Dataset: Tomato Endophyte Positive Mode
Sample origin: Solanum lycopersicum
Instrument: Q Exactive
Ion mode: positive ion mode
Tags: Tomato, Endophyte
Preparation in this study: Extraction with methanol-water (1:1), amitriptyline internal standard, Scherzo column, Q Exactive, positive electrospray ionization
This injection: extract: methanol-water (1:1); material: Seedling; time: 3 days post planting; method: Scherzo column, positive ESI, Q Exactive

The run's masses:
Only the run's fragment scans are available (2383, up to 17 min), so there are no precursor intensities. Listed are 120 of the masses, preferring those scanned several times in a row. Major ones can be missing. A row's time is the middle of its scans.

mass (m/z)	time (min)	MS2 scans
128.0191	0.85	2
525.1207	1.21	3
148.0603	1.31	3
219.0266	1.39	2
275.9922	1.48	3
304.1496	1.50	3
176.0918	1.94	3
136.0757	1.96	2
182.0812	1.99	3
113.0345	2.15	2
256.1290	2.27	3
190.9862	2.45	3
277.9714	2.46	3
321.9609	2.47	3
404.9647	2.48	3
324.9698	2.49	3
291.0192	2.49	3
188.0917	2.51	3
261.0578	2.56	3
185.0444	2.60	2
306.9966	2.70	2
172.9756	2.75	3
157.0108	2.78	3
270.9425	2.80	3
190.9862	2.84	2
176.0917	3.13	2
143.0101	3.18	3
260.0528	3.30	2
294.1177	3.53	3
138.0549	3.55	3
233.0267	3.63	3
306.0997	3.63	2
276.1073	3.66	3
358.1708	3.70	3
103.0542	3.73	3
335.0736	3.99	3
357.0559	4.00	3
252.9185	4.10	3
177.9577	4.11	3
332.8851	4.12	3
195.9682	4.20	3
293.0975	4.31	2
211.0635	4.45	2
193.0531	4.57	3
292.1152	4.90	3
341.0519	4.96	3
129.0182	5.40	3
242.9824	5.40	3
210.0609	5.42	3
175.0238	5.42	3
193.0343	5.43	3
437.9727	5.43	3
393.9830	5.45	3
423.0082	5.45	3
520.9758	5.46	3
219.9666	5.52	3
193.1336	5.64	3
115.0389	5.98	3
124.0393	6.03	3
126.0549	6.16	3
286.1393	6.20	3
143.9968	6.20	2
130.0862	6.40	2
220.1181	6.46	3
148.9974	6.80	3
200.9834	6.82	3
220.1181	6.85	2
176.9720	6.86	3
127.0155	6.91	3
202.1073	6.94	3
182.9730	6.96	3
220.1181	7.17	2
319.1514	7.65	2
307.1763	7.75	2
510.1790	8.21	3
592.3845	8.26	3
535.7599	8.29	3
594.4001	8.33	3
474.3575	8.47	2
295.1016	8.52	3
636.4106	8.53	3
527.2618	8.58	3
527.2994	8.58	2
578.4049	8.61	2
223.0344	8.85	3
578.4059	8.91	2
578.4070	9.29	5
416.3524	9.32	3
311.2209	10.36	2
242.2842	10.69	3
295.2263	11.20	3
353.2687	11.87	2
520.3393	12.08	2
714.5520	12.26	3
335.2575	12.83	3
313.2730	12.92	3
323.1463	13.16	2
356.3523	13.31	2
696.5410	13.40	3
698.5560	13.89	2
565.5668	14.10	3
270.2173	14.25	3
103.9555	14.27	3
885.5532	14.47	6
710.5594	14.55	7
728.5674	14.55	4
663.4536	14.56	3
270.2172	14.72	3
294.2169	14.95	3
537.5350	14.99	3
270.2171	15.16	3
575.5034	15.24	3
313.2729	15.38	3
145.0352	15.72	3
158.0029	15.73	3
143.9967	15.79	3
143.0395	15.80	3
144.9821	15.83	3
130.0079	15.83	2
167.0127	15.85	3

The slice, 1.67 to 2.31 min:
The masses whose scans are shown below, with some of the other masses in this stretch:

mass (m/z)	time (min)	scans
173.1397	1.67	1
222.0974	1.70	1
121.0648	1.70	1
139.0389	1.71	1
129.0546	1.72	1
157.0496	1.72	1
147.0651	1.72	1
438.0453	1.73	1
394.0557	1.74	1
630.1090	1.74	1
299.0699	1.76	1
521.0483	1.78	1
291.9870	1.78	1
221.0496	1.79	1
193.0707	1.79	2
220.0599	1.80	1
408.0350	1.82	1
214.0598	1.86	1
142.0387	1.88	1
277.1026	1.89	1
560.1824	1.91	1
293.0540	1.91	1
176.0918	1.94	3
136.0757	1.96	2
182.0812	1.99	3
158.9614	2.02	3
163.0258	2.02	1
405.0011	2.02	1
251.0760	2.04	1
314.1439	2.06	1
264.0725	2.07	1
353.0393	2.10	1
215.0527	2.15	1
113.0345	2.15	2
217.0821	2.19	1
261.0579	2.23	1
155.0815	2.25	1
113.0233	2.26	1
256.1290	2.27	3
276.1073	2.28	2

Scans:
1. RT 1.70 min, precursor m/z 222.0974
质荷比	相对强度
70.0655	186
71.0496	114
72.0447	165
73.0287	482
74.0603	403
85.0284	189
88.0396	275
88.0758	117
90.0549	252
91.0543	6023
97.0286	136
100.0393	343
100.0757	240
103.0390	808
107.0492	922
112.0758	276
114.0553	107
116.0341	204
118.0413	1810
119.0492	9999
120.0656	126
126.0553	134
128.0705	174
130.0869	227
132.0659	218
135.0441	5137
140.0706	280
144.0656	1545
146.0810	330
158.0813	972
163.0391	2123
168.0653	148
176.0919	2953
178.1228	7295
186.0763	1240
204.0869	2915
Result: C8H16NO6+; most likely C8H15NO6 as [M+H]+. No structure assigned.

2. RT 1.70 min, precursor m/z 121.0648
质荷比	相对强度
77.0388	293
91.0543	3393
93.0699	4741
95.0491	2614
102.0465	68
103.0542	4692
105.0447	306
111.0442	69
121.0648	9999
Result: Composition C8H9O+; not identified further.
Annotated peaks: 121.0648 = C8H9O+ (precursor); 103.0542 = C8H7+ (loss of H2O); 95.0491 = C6H7O+ (loss of C2H2); 93.0699 = C7H9+ (loss of CO); 91.0543 = C7H7+ (loss of CH2O); 77.0388 = C6H5+ (loss of C2H4O)

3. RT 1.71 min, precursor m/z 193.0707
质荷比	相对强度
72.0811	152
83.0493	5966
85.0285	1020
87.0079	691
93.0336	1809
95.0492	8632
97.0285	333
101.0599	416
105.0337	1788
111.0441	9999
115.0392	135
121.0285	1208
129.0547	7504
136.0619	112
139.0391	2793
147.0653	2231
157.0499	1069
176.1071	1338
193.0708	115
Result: [M+H]+, C7H12O6, O=C(O)C1(O)CC(O)C(O)C(O)C1, Quinic acid [level 2] No standard was run, so an isomer is possible. (Organic oxygen compounds > Organooxygen compounds).
Annotated peaks: 193.0708 = C7H13O6+ (precursor); 157.0499 = C7H9O4+ (loss of 2 H2O); 147.0653 = C6H11O4+ (loss of CH2O2); 139.0391 = C7H7O3+ (loss of 3 H2O); 129.0547 = C6H9O3+ (loss of CH2O2 + H2O); 121.0285 = C7H5O2+; 115.0392 = C5H7O3+ (loss of C2H6O3); 111.0441 = C6H7O2+; 101.0599 = C5H9O2+ (loss of C2H4O4); 97.0285 = C5H5O2+; 95.0492 = C6H7O+; 93.0336 = C6H5O+; 87.0079 = C3H3O3+ (loss of C4H10O3); 85.0285 = C4H5O2+ (loss of C3H8O4); 83.0493 = C5H7O+ (loss of C2H6O5)

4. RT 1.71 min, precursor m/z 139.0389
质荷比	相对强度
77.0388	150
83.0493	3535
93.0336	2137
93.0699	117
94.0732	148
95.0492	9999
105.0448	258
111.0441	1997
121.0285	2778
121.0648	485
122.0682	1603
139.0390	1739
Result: Composition C7H7O3+; not identified further. May be an in-source fragment.
Annotated peaks: 139.0390 = C7H7O3+ (precursor); 121.0285 = C7H5O2+ (loss of H2O); 111.0441 = C6H7O2+ (loss of CO); 95.0492 = C6H7O+ (loss of CO2); 93.0336 = C6H5O+ (loss of CH2O2); 83.0493 = C5H7O+ (loss of C2O2)

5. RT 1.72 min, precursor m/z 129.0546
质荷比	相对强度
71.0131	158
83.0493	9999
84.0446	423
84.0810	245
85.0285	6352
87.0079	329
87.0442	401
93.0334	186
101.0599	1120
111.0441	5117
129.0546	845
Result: Composition C6H9O3+; not identified further. May be an in-source fragment.
Annotated peaks: 129.0546 = C6H9O3+ (precursor); 111.0441 = C6H7O2+ (loss of H2O); 101.0599 = C5H9O2+ (loss of CO); 87.0442 = C4H7O2+ (loss of C2H2O); 85.0285 = C4H5O2+ (loss of C2H4O); 83.0493 = C5H7O+ (loss of CH2O2)

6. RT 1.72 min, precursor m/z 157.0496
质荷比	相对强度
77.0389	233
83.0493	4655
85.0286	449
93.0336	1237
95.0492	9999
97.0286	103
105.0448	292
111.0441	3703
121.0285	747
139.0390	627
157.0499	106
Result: Appears at about the same time as scan 3, and the two masses fit one molecule, C7H12O6, as [M+H]+ there and [M+H-2H2O]+ here. That would make the ion C7H9O4+.
Annotated peaks: 157.0499 = C7H9O4+ (precursor); 139.0390 = C7H7O3+ (loss of H2O); 121.0285 = C7H5O2+ (loss of 2 H2O); 111.0441 = C6H7O2+ (loss of CH2O2); 95.0492 = C6H7O+ (loss of CH2O3); 93.0336 = C6H5O+ (loss of CH2O2 + H2O); 85.0286 = C4H5O2+ (loss of C3H4O2); 83.0493 = C5H7O+ (loss of C2H2O3)

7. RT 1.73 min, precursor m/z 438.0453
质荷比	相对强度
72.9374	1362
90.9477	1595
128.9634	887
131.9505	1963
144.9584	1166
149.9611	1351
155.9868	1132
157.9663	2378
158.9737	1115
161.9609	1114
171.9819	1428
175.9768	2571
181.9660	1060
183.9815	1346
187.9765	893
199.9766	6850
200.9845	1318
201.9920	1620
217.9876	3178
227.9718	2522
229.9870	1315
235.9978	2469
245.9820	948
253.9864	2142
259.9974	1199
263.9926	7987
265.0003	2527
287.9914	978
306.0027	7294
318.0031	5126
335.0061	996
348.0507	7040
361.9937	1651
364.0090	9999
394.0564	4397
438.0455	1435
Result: Likely iron adduct ion: FeC14H22O12+.

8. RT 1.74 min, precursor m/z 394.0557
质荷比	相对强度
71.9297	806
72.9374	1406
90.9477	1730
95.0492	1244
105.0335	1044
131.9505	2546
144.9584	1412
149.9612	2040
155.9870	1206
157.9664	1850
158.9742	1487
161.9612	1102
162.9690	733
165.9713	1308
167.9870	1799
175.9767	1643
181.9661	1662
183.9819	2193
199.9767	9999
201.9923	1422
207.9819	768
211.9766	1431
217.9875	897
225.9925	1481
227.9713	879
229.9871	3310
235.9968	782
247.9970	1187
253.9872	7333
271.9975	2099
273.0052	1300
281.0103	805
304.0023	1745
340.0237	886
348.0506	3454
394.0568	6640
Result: Likely inorganic or metal-containing ion.

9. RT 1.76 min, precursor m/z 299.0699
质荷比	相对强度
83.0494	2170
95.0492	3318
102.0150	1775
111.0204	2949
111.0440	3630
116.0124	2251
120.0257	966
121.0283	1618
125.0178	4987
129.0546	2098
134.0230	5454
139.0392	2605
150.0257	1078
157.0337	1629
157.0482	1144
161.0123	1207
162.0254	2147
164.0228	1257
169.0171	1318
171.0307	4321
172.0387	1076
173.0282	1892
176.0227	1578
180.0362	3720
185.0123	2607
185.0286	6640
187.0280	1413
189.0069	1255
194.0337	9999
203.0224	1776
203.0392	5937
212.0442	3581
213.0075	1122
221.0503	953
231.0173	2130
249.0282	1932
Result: Small ions: 139.0392 C7H7O3+, 129.0546 C6H9O3+, 95.0492 C6H7O+, 83.0494 C5H7O+.

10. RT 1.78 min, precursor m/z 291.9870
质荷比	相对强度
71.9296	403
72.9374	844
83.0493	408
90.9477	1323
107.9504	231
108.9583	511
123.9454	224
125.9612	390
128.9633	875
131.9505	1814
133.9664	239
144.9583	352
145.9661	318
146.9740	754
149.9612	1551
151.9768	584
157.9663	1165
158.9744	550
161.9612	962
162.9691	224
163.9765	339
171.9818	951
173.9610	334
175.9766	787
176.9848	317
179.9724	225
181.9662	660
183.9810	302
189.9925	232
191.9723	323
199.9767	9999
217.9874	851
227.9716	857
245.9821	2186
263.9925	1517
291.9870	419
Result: Likely inorganic or metal-containing ion.

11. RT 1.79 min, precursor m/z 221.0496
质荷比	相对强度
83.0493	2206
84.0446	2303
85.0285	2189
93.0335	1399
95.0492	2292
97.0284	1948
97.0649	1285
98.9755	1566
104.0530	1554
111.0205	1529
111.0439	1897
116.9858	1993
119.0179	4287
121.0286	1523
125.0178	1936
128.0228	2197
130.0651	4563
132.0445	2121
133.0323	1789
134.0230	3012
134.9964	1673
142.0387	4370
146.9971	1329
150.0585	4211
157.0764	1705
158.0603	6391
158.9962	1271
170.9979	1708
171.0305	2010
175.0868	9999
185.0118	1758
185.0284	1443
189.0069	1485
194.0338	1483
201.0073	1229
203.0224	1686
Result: Mass differences fit 2 H2O to 185.0284. Small ions: 157.0764 C10H9N2+, 130.0651 C9H8N+, 97.0649 C6H9O+, 95.0492 C6H7O+, 93.0335 C6H5O+, 85.0285 C4H5O2+, 83.0493 C5H7O+. Possible markers: 130.0651 (indole methylene).

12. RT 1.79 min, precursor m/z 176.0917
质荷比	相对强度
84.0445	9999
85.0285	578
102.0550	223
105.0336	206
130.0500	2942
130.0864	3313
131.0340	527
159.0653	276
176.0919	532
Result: Composition C7H14NO4+; not identified further. Class: Carboxylic acids and derivatives.
Annotated peaks: 176.0919 = C7H14NO4+ (precursor); 131.0340 = C5H7O4+ (loss of C2H7N); 130.0864 = C6H12NO2+ (loss of CH2O2); 130.0500 = C5H8NO3+ (loss of C2H6O); 85.0285 = C4H5O2+ (loss of C3H9NO2); 84.0445 = C4H6NO+ (loss of C3H8O3)

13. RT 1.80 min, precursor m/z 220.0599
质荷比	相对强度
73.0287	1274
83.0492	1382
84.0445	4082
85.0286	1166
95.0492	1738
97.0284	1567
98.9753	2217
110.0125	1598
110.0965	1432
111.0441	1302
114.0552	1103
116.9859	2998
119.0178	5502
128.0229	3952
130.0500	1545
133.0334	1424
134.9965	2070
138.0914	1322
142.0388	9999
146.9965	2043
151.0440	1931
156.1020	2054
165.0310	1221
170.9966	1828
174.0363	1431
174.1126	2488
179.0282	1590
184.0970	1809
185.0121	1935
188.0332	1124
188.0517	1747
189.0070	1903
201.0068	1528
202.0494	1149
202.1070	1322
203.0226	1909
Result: Mass differences fit H2O to 202.0494, CH4O to 188.0332. Small ions: 130.0500 C5H8NO3+, 114.0552 C5H8NO2+, 111.0441 C6H7O2+, 97.0284 C5H5O2+, 95.0492 C6H7O+, 85.0286 C4H5O2+, 84.0445 C4H6NO+, 83.0492 C5H7O+, 73.0287 C3H5O2+. Possible markers: 84.0445 (glutamate or glutamine fragment).

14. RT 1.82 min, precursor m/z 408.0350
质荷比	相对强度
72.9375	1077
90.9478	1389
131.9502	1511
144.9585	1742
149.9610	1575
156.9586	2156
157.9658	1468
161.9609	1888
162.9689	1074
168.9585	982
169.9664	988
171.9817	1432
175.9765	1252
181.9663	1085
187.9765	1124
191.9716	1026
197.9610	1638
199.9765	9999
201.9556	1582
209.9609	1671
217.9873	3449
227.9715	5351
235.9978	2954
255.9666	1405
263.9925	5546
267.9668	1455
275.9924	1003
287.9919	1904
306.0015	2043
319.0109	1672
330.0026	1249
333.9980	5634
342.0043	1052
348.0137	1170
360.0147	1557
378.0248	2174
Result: Likely inorganic or metal-containing ion.

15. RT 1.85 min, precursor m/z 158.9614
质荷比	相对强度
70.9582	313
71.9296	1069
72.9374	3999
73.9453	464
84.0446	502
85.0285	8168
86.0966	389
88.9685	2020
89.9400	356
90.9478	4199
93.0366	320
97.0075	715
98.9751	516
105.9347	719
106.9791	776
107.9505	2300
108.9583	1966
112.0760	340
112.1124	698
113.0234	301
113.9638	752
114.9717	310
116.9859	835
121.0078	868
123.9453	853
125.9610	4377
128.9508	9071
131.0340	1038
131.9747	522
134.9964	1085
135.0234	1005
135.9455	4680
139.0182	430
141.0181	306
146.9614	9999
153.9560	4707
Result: Likely salt cluster ion.

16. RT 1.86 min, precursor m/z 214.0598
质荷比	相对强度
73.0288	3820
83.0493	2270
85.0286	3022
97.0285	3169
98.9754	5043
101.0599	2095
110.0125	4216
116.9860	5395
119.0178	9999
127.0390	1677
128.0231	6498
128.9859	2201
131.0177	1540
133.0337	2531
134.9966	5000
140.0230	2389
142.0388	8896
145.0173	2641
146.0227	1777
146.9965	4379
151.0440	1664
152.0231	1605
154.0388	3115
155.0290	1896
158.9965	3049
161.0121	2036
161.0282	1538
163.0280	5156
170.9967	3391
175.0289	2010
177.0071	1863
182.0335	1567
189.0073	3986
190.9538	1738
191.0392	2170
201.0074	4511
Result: Mass differences fit CH4O to 182.0335, C2H4O2 to 154.0388. Small ions: 97.0285 C5H5O2+, 85.0286 C4H5O2+, 83.0493 C5H7O+, 73.0288 C3H5O2+.

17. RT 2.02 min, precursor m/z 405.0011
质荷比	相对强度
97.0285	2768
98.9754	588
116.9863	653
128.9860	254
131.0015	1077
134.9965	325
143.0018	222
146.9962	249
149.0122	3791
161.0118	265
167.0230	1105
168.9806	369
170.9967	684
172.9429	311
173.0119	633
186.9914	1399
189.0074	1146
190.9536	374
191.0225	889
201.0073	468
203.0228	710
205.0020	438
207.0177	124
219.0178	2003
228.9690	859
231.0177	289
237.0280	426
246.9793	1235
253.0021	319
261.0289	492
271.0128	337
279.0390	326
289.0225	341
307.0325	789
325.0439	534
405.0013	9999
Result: Mass differences fit SO3 to 325.0439, C6H8O6 to 228.9690. Small ions: 97.0285 C5H5O2+.

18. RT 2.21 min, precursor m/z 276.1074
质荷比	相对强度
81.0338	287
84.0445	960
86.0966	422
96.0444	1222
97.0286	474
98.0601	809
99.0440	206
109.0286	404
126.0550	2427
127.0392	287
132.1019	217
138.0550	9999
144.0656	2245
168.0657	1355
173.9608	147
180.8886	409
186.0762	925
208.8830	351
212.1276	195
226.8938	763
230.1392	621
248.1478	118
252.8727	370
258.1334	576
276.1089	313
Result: Tentatively N-Acetylmuramic Acid, CC(=O)NC1C(O)OC(CO)C(O)C1OC(C)C(=O)O (C11H19NO8, [M+H-H2O]+). Class: Organooxygen compounds.
Possible structures (probability): N-Acetylmuramic Acid, CC(=O)NC1C(O)OC(CO)C(O)C1OC(C)C(=O)O as [M+H-H2O]+ (66%); CC(O)=NC1C2OCC(O2)C(O)C1OC(C)C(=O)O as [M+H]+ (13%); not listed (21%)
Annotated peaks: 276.1089 = C11H18NO7+ (precursor); 186.0762 = C8H12NO4+ (loss of C3H6O3); 168.0657 = C8H10NO3+ (loss of C3H8O4); 144.0656 = C6H10NO3+ (loss of C5H8O4); 138.0550 = C7H8NO2+ (loss of C4H10O5); 126.0550 = C6H8NO2+ (loss of C5H10O5); 109.0286 = C6H5O2+ (loss of C5H13NO5); 98.0601 = C5H8NO+ (loss of C6H10O6); 97.0286 = C5H5O2+ (loss of C6H13NO5); 96.0444 = C5H6NO+ (loss of C6H12O6); 86.0966 = C5H12N+ (loss of C6H6O7); 84.0445 = C4H6NO+ (loss of C7H12O6)

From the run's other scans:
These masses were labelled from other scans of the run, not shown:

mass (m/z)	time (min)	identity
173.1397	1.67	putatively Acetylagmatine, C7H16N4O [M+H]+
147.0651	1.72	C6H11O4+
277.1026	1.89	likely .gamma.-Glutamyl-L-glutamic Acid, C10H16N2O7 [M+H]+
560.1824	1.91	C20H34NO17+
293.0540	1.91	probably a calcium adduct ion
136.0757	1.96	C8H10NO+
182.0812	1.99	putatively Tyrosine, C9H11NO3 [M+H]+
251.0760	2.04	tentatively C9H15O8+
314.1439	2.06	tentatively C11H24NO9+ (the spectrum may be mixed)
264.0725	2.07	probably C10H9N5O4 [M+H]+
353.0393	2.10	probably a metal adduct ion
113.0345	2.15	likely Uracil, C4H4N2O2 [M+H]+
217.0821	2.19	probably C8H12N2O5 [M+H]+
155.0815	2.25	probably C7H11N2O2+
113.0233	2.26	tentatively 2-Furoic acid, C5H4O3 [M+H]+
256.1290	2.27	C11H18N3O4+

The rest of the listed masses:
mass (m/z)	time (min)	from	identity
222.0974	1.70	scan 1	probably C8H15NO6 [M+H]+
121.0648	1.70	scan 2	C8H9O+
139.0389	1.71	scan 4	C7H7O3+
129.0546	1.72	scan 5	C6H9O3+
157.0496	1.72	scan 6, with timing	probably [M+H-2H2O]+ of the molecule that gives 193.0707 (putatively Quinic acid)
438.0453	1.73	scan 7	probably an iron adduct ion
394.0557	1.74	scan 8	probably an inorganic or metal-containing ion
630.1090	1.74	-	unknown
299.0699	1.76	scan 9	unknown
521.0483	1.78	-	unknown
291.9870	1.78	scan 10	probably an inorganic or metal-containing ion
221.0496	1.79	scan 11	unknown
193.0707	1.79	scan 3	putatively Quinic acid, C7H12O6 [M+H]+
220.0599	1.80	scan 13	unknown
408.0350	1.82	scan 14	probably an inorganic or metal-containing ion
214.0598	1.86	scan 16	unknown
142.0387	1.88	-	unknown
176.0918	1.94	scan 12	C7H14NO4+
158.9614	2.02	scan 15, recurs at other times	probably a salt cluster ion (perhaps background, or a peak's tail)
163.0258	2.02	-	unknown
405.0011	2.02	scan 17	unknown
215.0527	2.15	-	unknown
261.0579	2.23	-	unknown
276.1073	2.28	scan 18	tentatively N-Acetylmuramic Acid, C11H19NO8 [M+H-H2O]+

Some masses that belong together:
- At 1.79 min, 2 masses probably come from one molecule, putatively Quinic acid (C7H12O6): 193.0707 [M+H]+ and 157.0496 [M+H-2H2O]+.